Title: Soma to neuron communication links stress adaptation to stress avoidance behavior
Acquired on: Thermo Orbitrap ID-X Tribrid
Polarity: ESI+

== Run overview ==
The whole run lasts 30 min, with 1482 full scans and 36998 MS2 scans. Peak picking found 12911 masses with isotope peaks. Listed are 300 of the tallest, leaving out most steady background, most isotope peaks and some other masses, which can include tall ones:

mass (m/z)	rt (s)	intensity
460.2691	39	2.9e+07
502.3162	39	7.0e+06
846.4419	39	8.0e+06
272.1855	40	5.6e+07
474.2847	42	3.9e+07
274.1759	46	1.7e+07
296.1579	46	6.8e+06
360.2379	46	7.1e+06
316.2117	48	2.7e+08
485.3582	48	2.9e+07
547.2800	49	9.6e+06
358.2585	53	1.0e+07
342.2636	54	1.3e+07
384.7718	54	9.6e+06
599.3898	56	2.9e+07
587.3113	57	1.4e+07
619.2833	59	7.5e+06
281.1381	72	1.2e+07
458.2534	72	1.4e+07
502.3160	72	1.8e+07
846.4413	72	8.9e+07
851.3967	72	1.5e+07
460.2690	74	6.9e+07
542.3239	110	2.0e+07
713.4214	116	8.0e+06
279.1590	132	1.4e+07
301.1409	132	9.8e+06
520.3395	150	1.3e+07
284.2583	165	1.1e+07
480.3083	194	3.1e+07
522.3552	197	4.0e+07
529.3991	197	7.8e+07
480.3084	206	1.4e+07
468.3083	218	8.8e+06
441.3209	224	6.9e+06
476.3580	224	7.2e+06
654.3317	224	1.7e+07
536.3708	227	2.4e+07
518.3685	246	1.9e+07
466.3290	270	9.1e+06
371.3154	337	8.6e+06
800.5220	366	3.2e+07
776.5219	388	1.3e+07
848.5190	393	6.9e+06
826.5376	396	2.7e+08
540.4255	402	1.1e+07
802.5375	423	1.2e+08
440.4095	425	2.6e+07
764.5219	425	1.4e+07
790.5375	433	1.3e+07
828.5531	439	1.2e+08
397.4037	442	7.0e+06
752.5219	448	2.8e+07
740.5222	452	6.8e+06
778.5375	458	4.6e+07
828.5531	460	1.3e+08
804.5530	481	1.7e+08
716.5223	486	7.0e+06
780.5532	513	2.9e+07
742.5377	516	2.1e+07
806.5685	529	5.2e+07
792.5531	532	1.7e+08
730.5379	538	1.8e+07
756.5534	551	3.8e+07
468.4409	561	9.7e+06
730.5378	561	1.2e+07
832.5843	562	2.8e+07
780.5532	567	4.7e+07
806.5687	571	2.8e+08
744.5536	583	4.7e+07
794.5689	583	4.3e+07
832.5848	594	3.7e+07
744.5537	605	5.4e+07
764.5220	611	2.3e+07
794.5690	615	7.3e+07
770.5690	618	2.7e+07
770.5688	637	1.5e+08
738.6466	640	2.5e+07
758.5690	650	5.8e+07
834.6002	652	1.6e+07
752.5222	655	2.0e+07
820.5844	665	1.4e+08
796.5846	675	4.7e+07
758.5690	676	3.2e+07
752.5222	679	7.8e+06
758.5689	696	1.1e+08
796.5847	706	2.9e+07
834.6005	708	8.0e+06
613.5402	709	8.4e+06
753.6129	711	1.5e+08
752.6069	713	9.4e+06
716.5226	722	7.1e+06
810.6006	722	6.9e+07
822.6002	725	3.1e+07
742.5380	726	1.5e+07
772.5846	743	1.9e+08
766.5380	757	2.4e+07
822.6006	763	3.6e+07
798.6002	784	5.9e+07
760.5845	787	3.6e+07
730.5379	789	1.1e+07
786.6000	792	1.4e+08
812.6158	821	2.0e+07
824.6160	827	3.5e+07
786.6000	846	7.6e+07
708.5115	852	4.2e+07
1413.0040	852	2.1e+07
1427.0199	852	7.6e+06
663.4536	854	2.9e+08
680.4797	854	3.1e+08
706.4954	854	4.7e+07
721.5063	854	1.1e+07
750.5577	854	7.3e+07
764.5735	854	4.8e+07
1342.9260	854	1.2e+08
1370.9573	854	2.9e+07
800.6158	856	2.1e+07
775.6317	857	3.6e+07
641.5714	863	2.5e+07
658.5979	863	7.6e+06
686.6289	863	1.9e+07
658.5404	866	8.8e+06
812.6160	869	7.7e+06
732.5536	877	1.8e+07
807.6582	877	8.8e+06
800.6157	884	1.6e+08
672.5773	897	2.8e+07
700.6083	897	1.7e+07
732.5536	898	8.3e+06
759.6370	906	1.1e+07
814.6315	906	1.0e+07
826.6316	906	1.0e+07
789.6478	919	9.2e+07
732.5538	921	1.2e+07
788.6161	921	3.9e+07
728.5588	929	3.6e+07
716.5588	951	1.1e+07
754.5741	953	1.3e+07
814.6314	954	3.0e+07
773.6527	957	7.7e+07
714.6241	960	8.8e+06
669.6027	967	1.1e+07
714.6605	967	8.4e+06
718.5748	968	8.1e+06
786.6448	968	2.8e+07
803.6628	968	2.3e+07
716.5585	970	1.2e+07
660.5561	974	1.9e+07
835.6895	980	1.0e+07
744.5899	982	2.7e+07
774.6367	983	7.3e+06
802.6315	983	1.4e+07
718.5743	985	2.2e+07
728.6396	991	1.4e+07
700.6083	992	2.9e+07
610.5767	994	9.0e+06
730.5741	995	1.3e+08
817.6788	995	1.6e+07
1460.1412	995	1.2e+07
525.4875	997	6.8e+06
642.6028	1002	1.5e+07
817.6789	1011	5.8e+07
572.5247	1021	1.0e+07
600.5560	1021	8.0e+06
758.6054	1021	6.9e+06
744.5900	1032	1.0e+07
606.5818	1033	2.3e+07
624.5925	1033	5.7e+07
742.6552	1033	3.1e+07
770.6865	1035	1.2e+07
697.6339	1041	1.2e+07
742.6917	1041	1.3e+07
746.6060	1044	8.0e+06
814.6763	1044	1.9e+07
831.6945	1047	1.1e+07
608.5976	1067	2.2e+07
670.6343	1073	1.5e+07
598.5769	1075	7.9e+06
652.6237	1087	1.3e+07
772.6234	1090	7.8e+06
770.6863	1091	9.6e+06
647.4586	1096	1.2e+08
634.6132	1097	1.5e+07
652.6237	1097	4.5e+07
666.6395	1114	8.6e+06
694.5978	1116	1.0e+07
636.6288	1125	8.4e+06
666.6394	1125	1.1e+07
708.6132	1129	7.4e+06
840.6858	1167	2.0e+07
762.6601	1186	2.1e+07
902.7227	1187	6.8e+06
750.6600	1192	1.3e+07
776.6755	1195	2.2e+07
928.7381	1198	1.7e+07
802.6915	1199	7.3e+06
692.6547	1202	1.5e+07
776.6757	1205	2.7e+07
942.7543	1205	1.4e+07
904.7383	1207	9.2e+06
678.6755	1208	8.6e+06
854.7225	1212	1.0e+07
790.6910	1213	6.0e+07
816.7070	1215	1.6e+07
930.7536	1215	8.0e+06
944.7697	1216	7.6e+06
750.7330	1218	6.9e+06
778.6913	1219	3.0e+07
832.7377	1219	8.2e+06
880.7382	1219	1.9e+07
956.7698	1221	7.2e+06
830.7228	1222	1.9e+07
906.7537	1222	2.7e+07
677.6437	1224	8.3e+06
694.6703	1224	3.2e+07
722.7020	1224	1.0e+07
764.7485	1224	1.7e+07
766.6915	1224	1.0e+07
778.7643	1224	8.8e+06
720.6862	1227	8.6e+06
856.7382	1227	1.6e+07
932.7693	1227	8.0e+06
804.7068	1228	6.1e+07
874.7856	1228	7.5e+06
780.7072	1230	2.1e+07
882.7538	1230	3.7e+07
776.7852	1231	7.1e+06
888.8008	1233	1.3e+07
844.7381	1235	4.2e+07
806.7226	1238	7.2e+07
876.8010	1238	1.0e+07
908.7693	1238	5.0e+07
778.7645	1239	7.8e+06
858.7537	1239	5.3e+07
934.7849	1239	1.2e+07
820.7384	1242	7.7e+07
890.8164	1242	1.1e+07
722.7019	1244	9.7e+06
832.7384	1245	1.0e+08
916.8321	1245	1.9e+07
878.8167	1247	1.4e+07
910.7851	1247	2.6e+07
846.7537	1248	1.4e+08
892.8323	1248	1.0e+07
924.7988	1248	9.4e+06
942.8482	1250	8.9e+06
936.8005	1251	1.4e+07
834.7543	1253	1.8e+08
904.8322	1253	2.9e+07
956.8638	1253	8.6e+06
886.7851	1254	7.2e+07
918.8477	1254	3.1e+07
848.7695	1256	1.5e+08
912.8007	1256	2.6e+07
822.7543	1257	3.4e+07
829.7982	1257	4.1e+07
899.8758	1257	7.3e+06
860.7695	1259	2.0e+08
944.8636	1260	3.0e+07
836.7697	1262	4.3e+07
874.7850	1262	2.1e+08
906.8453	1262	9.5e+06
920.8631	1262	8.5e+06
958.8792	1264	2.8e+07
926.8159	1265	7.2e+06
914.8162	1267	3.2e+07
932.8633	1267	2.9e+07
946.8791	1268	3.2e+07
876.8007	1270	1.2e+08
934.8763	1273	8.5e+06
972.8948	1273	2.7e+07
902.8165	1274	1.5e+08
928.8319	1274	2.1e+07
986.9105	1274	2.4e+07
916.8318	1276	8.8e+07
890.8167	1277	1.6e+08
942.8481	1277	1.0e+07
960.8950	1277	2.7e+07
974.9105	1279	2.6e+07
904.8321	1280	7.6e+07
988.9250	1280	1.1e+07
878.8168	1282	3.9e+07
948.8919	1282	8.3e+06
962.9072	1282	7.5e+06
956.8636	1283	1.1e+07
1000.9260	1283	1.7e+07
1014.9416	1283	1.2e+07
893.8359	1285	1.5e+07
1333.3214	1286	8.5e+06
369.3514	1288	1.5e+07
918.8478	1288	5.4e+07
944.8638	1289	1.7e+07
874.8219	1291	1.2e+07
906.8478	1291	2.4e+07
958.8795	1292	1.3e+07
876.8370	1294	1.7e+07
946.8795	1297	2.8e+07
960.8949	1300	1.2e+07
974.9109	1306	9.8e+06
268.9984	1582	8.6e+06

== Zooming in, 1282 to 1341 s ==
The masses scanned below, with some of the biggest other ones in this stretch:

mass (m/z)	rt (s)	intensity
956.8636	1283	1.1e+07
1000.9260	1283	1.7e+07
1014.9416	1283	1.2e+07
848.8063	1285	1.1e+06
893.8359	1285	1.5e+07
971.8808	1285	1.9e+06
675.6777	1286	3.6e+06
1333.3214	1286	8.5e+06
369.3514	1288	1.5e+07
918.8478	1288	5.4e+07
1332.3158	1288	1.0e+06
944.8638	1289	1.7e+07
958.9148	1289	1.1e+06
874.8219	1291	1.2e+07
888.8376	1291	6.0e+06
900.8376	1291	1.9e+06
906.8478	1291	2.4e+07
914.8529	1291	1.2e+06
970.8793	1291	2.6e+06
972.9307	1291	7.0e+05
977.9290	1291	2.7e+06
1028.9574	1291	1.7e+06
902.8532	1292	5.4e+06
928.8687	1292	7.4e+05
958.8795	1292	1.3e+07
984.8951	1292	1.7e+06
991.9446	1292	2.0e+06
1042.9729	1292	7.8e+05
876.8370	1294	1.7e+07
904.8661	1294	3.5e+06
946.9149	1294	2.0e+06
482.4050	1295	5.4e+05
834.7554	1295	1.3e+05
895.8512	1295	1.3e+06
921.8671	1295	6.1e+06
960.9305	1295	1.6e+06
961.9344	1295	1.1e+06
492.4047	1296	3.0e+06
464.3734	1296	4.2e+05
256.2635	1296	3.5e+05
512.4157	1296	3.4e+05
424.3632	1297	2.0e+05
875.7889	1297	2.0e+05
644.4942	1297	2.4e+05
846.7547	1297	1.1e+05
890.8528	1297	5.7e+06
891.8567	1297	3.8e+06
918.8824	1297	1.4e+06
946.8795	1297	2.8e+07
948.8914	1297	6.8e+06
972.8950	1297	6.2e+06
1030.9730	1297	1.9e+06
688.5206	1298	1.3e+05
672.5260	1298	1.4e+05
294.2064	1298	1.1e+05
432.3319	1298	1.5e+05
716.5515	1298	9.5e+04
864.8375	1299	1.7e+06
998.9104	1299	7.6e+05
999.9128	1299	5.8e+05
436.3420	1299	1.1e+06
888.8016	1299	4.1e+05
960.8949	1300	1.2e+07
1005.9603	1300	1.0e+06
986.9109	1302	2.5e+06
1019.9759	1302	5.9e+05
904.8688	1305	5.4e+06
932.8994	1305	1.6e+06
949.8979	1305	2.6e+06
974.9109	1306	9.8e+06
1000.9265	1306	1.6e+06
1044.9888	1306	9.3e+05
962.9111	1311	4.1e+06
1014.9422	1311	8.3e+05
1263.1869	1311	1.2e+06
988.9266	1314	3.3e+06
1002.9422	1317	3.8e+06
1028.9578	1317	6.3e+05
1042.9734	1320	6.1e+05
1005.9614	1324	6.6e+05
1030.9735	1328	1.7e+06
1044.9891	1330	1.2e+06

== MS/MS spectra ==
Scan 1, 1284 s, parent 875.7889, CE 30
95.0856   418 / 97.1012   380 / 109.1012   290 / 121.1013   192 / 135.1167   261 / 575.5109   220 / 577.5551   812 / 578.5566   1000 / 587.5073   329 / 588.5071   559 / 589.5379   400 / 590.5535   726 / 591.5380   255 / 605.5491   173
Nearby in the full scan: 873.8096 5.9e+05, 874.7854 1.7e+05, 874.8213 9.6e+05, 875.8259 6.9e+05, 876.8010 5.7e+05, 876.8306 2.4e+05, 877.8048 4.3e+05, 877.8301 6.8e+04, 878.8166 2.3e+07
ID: Tentative composition C55H104NO6+. Likely class: Glycerolipids. What was isolated is the M+1 isotope of that ion.

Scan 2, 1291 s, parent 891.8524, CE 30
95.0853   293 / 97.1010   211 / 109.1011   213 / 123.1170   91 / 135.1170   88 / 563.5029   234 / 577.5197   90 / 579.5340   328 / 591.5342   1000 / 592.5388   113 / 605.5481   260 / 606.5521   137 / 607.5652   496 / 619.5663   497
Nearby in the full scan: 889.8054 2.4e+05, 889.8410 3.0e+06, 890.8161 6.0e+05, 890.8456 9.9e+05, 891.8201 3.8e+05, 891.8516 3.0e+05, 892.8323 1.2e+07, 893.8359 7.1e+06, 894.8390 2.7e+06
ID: Low-mass fragments fit 135.1170 C10H15+, 123.1170 C9H15+, 109.1011 C8H13+, 97.1010 C7H13+, 95.0853 C7H11+. Formula: undetermined. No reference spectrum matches. The spectrum may be mixed.

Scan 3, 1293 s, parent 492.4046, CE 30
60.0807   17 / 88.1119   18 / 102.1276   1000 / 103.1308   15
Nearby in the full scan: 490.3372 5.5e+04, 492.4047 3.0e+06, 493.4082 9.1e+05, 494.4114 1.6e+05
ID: Tentative composition C30H54NO4+.
Assigned peaks:
- 102.1276: C6H16N+

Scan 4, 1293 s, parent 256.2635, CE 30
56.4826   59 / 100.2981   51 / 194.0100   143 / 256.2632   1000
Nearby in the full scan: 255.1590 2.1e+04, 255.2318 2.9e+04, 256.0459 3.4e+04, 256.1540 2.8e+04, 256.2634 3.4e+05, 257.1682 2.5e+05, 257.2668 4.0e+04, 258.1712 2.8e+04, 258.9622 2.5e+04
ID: Tentative composition C16H34NO+. Possibly formed in the source.

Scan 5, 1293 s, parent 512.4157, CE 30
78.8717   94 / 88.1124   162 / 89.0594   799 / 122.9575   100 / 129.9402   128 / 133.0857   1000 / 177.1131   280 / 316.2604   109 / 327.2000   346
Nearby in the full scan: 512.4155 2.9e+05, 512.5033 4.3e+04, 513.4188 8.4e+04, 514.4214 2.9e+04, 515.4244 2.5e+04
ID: C26H58NO8+; most likely C26H54O8 as [M+NH4]+. No structure assigned. Likely class: Organooxygen compounds.
Assigned peaks:
- 89.0594: C4H9O2+
- 133.0857: C6H13O3+
- 327.2000: C14H31O8+

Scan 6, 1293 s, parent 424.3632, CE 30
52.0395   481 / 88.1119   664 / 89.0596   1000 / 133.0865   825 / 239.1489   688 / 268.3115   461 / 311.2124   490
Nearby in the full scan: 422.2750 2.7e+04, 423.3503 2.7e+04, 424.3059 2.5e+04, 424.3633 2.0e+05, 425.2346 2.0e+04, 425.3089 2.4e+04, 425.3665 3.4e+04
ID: The ion is C22H50NO6+. Likely class: Organooxygen compounds.
Assigned peaks:
- 239.1489: C10H23O6+

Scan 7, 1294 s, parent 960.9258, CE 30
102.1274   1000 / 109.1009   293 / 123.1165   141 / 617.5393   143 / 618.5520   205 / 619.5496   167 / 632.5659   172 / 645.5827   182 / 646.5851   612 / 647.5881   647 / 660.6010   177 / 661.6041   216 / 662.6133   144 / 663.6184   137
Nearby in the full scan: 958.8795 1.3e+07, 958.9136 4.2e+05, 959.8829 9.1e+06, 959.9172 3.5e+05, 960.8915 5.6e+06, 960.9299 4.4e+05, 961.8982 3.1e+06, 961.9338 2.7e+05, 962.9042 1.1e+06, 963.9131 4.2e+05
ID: Low-mass fragments fit 123.1165 C9H15+, 109.1009 C8H13+, 102.1274 C6H16N+. Formula: undetermined. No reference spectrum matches. The spectrum may be mixed.

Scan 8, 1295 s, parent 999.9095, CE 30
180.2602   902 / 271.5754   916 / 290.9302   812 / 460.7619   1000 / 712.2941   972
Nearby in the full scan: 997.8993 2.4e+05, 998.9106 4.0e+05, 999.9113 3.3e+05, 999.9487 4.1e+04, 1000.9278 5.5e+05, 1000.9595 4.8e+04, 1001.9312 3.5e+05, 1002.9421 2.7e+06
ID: Tentative composition C63H119N2O6+. Another ion of the same compound would help confirm this. Much of the strong signal is not assigned to this ion.

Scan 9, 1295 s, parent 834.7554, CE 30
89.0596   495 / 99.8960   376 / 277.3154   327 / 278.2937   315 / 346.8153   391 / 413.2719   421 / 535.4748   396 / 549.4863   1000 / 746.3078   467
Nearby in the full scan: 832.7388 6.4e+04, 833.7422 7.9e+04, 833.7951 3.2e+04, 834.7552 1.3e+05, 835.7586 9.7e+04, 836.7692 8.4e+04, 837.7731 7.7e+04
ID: The ion is C52H100NO6+. A better scan would help confirm this.

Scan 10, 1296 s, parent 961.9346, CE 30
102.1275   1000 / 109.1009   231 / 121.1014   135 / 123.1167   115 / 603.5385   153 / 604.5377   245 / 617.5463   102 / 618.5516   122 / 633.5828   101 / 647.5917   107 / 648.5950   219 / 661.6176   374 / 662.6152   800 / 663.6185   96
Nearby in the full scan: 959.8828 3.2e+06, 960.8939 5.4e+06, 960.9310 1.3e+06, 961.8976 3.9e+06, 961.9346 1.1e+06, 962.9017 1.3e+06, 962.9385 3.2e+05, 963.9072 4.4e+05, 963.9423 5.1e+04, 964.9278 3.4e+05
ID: Low-mass fragments fit 123.1167 C9H15+, 121.1014 C9H13+, 109.1009 C8H13+, 102.1275 C6H16N+. Formula: undetermined. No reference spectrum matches. The spectrum may be mixed.

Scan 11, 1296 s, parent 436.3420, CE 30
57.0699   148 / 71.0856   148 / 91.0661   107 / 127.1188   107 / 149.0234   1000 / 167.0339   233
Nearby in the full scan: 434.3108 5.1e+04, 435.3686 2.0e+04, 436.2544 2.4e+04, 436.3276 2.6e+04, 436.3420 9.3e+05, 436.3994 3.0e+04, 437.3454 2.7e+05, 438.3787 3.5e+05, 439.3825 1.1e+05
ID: C26H46NO4+; most likely C26H42O4 as [M+NH4]+. No structure assigned. Likely class: Benzene and substituted derivatives.
Assigned peaks:
- 57.0699: C4H9+
- 71.0856: C5H11+
- 149.0234: C8H5O3+
- 167.0339: C8H7O4+
Possible structures for C26H42O4 [M+NH4]+ (probability):
- 11% Dinonyl phthalate, CCCCCCCCCOC(=O)c1ccccc1C(=O)OCCCCCCCCC
- 5% Octyl decyl phthalate, CCCCCCCCCCOC(=O)c1ccccc1C(=O)OCCCCCCCC
- 4% 1-O-heptyl 2-O-undecyl benzene-1,2-dicarboxylate, CCCCCCCCCCCOC(=O)c1ccccc1C(=O)OCCCCCCC
- 3% bis(2-ethylheptyl) benzene-1,2-dicarboxylate, CCCCCC(CC)COC(=O)c1ccccc1C(=O)OCC(CC)CCCCC
- 77% not listed

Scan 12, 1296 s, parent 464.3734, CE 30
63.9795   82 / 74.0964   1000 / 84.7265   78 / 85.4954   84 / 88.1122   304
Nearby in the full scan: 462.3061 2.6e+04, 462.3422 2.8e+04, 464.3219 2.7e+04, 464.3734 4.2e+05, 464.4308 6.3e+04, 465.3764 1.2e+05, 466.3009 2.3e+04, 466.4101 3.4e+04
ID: The ion is C28H50NO4+.
Assigned peaks:
- 74.0964: C4H12N+
- 88.1122: C5H14N+

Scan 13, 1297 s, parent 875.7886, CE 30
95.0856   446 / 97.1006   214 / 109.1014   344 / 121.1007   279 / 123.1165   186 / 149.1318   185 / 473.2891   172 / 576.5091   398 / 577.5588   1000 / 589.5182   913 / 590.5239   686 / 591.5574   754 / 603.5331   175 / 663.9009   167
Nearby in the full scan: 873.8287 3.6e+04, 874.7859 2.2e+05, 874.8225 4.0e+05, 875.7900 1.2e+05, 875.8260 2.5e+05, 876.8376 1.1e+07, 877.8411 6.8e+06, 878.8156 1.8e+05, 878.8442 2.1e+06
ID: The ion is C55H104NO6+. Likely class: Glycerolipids. What was isolated is the M+1 isotope of that ion. The spectrum may be mixed.

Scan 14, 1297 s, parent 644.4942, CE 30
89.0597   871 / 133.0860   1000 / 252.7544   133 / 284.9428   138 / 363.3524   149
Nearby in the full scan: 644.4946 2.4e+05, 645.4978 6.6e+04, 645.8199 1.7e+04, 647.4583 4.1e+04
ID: Tentatively CCCCCCCCCCCCOCCOCCOCCOCCOCCOCCOCCOCCOCCOCCO or a related isomer (C32H66O11, [M+NH4]+). Likely class: Organooxygen compounds.
Assigned peaks:
- 89.0597: C4H9O2+
- 133.0860: C6H13O3+

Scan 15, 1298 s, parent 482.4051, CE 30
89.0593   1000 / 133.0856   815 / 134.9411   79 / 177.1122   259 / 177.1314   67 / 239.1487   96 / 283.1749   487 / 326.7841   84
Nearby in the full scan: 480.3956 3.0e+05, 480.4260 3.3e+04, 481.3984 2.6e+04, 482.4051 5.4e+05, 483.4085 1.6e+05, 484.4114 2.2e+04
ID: C25H56NO7+; most likely C25H52O7 as [M+NH4]+. No structure assigned. Likely class: Organooxygen compounds.
Assigned peaks:
- 239.1487: C10H23O6+
- 283.1749: C12H27O7+
Possible structures for C25H52O7 [M+NH4]+ (probability):
- 28% CCCCCCCCCCCCCOCCOCCOCCOCCOCCOCCO
- 6% CCCCCCCCCCCC(C)OCCOCCOCCOCCOCCOCCO (in silico)
- 66% not listed

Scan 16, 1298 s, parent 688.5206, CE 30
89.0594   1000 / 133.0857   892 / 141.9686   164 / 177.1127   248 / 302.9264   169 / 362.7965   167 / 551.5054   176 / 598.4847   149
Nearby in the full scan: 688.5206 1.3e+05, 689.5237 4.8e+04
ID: Tentative composition C34H74NO12+. A better scan would help confirm this.
Assigned peaks:
- 89.0594: C4H9O2+
- 133.0857: C6H13O3+
- 177.1127: C8H17O4+
Possible structures for C34H70O12 [M+NH4]+ (probability):
- 11% CCCCCCCCCCCCOCCOCCOCCOCCOCCOCCOCCOCCOCCOCCOCCO
- 89% not listed

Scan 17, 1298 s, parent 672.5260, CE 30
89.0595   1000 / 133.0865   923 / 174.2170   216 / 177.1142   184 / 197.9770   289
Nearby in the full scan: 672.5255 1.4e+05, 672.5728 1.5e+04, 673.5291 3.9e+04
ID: C34H74NO11+; most likely C34H70O11 as [M+NH4]+. No structure assigned. Likely class: Organooxygen compounds. A better scan would help confirm this.
Assigned peaks:
- 89.0595: C4H9O2+
- 133.0865: C6H13O3+
- 177.1142: C11H15NO+•
Possible structures for C34H70O11 [M+NH4]+ (probability):
- 32% CCCCCCCCCCCCCCOCCOCCOCCOCCOCCOCCOCCOCCOCCOCCO
- 68% not listed

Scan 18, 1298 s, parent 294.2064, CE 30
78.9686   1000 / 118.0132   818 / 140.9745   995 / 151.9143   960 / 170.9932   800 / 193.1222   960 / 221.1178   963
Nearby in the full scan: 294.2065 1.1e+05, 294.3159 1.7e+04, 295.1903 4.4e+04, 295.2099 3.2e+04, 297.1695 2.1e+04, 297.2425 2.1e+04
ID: The ion is C17H28NO3+. A better scan would help confirm this. Much of the strong signal is not assigned to this ion.

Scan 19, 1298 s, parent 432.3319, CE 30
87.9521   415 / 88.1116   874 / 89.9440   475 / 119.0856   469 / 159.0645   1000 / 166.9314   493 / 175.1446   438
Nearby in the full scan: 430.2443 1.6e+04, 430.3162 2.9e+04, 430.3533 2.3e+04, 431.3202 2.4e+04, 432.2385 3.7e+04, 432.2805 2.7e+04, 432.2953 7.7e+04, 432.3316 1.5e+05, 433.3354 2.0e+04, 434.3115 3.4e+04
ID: Tentative composition C23H46NO6+. A better scan would help confirm this.
Assigned peaks:
- 119.0856: C9H11+
- 159.0645: C7H11O4+

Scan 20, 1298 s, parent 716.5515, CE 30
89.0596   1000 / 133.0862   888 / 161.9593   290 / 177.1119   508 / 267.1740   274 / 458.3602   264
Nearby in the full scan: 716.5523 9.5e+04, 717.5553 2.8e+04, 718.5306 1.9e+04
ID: Tentatively CCCCCCCCCCCCCCOCCOCCOCCOCCOCCOCCOCCOCCOCCOCCOCCO or a related isomer (C36H74O12, [M+NH4]+). Likely class: Organooxygen compounds.
Assigned peaks:
- 89.0596: C4H9O2+
- 133.0862: C6H13O3+
- 177.1119: C8H17O4+
- 267.1740: C19H23O+

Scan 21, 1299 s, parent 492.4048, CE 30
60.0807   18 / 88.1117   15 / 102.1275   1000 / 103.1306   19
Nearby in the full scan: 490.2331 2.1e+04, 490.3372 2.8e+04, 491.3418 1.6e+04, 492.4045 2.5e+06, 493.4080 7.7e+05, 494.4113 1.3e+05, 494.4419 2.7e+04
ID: Tentative composition C30H54NO4+.
Assigned peaks:
- 102.1275: C6H16N+

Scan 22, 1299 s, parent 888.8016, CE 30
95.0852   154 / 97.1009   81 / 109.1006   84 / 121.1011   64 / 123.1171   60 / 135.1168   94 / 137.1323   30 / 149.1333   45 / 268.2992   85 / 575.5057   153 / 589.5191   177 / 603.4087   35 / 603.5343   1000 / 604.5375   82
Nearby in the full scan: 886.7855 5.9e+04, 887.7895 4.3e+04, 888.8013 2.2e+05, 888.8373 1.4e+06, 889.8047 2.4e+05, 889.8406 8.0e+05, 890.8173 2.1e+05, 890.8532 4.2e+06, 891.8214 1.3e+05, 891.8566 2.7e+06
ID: Level 3: C56H102O6 | [M+NH4]+ | TG 53:3 or isomer. Only the total of carbons and double bonds is known. Belongs to triacylglycerol.
Assigned peaks:
- 95.0852: C7H11+
- 97.1009: C7H13+
- 109.1006: C8H13+
- 121.1011: C9H13+
- 123.1171: C9H15+
- 135.1168: C10H15+
- 137.1323: C10H17+
- 589.5191: C38H69O4+
- 603.5343: C39H71O4+

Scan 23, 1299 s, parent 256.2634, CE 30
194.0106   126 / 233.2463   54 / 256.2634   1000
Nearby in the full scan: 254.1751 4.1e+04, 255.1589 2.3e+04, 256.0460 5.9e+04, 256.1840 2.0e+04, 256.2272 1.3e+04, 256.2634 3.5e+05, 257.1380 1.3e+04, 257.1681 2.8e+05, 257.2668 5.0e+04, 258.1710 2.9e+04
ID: Tentative composition C16H34NO+. A better scan would help confirm this.

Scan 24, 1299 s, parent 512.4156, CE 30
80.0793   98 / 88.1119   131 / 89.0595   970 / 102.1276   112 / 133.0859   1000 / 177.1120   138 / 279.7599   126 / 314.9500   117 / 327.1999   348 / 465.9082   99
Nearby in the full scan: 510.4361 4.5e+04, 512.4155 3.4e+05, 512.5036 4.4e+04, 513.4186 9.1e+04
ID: C26H58NO8+; most likely C26H54O8 as [M+NH4]+. No structure assigned. Likely class: Organooxygen compounds.
Assigned peaks:
- 89.0595: C4H9O2+
- 133.0859: C6H13O3+
- 177.1120: C8H17O4+
- 327.1999: C14H31O8+

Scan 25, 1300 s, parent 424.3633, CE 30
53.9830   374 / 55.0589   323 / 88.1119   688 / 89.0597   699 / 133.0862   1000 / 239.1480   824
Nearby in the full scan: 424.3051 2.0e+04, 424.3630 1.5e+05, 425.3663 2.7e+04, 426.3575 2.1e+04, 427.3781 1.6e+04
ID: The ion is C22H50NO6+. Likely class: Organooxygen compounds.
Assigned peaks:
- 239.1480: C10H23O6+

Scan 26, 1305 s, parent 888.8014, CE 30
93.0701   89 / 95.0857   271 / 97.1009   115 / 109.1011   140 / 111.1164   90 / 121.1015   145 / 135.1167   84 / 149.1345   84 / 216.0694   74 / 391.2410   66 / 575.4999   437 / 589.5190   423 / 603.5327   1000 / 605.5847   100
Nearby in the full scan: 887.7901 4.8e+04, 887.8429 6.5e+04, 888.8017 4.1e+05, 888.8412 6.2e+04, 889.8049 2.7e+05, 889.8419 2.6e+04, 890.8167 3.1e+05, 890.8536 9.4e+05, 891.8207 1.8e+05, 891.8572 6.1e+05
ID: [M+NH4]+ of TG 53:3, C56H102O6 (rule-based lipid annotation). Only the total of carbons and double bonds is known.
Assigned peaks:
- 93.0701: C7H9+
- 95.0857: C7H11+
- 97.1009: C7H13+
- 109.1011: C8H13+
- 111.1164: C8H15+
- 121.1015: C9H13+
- 135.1167: C10H15+
- 589.5190: C38H69O4+
- 603.5327: C39H71O4+
- 605.5847: C40H77O3+

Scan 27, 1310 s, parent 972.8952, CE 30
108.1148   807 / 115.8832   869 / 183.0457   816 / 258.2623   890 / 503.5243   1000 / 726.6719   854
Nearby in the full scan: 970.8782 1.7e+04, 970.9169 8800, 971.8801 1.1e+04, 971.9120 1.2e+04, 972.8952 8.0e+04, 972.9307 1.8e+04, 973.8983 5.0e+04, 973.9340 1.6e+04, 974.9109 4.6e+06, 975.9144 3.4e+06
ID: Tentative composition C62H118NO6+. Much of the strong signal is not assigned to this ion.

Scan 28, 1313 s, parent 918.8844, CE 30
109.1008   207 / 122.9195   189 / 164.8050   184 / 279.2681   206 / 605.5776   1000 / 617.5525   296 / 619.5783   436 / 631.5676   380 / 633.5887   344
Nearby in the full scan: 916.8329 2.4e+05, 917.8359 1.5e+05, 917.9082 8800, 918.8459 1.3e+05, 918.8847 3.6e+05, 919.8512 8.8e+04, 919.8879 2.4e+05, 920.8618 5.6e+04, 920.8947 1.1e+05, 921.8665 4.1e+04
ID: The ion is C59H116NO5+. A better scan would help confirm this. Much of the strong signal is not assigned to this ion.

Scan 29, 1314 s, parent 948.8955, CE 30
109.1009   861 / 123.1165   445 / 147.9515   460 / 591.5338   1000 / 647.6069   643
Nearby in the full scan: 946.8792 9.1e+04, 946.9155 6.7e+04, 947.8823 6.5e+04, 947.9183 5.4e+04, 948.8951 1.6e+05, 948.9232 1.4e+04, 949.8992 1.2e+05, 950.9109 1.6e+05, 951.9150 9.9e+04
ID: Tentative composition C60H118NO6+.
Assigned peaks:
- 109.1009: C8H13+
- 123.1165: C9H15+
- 591.5338: C38H71O4+

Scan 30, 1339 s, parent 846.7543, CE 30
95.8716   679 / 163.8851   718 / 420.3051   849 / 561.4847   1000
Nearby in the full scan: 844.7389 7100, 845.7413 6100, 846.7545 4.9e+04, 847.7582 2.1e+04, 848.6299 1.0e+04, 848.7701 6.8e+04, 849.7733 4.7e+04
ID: The ion is C53H100NO6+.

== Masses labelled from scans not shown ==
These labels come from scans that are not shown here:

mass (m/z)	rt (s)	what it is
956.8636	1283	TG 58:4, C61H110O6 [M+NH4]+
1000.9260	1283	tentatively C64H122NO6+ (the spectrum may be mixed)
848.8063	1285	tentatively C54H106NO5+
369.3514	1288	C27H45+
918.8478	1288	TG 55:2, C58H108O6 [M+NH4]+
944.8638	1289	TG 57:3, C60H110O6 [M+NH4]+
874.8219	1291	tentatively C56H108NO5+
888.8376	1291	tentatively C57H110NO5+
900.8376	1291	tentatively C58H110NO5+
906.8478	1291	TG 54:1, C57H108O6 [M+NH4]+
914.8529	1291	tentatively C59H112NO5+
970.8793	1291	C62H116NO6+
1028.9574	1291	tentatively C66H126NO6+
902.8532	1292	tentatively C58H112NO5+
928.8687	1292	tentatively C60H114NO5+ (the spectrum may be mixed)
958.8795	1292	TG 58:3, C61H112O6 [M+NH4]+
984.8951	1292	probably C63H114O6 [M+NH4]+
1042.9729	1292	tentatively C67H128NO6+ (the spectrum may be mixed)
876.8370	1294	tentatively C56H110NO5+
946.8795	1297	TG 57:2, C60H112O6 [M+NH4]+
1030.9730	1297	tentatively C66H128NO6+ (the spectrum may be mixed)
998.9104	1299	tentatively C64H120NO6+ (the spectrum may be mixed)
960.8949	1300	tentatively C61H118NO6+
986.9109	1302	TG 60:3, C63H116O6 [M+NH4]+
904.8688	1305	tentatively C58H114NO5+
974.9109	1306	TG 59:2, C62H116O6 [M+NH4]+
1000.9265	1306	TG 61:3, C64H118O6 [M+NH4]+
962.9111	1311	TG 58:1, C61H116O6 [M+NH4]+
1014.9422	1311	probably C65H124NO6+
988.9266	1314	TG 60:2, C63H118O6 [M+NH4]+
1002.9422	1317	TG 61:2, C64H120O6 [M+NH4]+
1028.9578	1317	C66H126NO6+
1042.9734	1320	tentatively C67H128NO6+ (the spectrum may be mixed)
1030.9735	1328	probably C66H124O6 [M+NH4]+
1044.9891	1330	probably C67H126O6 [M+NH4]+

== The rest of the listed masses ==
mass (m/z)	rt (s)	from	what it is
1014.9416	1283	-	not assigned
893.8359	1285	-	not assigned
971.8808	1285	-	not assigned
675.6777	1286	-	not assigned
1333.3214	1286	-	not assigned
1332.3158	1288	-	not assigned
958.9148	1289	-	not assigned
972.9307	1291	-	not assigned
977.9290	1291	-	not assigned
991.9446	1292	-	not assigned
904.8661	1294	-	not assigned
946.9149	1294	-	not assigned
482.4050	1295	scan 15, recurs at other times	probably C25H52O7 [M+NH4]+ (perhaps background, or a peak's tail)
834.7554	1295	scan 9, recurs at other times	probably C52H100NO6+ (perhaps background, or a peak's tail)
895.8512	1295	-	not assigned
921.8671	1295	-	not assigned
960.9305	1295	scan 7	not assigned
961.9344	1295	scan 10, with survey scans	probably an isotope peak of 960.9305
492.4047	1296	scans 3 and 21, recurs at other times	tentatively C30H54NO4+ (perhaps background, or a peak's tail)
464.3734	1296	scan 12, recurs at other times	C28H50NO4+ (perhaps background, or a peak's tail)
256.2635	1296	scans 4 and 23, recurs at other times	tentatively C16H34NO+ (perhaps background, or a peak's tail)
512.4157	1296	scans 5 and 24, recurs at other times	probably C26H54O8 [M+NH4]+ (perhaps background, or a peak's tail)
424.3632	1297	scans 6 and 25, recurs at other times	C22H50NO6+ (perhaps background, or a peak's tail)
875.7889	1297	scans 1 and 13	perhaps an isotope peak of C55H104NO6+
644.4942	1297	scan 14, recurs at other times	tentatively CCCCCCCCCCCCOCCOCCOCCOCCOCCOCCOCCOCCOCCOCCO or an isomer, C32H66O11 [M+NH4]+, usually a lab contaminant (perhaps background, or a peak's tail)
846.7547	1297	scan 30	probably C53H100NO6+
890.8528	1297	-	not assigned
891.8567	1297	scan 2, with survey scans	probably an isotope peak of 890.8528
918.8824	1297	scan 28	probably C59H116NO5+ (the spectrum may be mixed)
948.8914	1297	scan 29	tentatively C60H118NO6+
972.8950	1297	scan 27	tentatively C62H118NO6+ (the spectrum may be mixed)
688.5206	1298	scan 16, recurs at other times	tentatively C34H74NO12+ (perhaps background, or a peak's tail)
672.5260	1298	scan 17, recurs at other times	probably C34H70O11 [M+NH4]+ (perhaps background, or a peak's tail)
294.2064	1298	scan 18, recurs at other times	probably C17H28NO3+ (the spectrum may be mixed) (perhaps background, or a peak's tail)
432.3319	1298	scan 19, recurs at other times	tentatively C23H46NO6+ (perhaps background, or a peak's tail)
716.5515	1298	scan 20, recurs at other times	tentatively CCCCCCCCCCCCCCOCCOCCOCCOCCOCCOCCOCCOCCOCCOCCOCCO or an isomer, C36H74O12 [M+NH4]+, usually a lab contaminant (perhaps background, or a peak's tail)
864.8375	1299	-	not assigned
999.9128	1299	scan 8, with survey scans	probably an isotope peak of 998.9104, and not the ion that its scan alone suggests
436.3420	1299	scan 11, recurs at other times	probably C26H42O4 [M+NH4]+ (perhaps background, or a peak's tail)
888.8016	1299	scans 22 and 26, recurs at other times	TG 53:3, C56H102O6 [M+NH4]+ (perhaps background, or a peak's tail)
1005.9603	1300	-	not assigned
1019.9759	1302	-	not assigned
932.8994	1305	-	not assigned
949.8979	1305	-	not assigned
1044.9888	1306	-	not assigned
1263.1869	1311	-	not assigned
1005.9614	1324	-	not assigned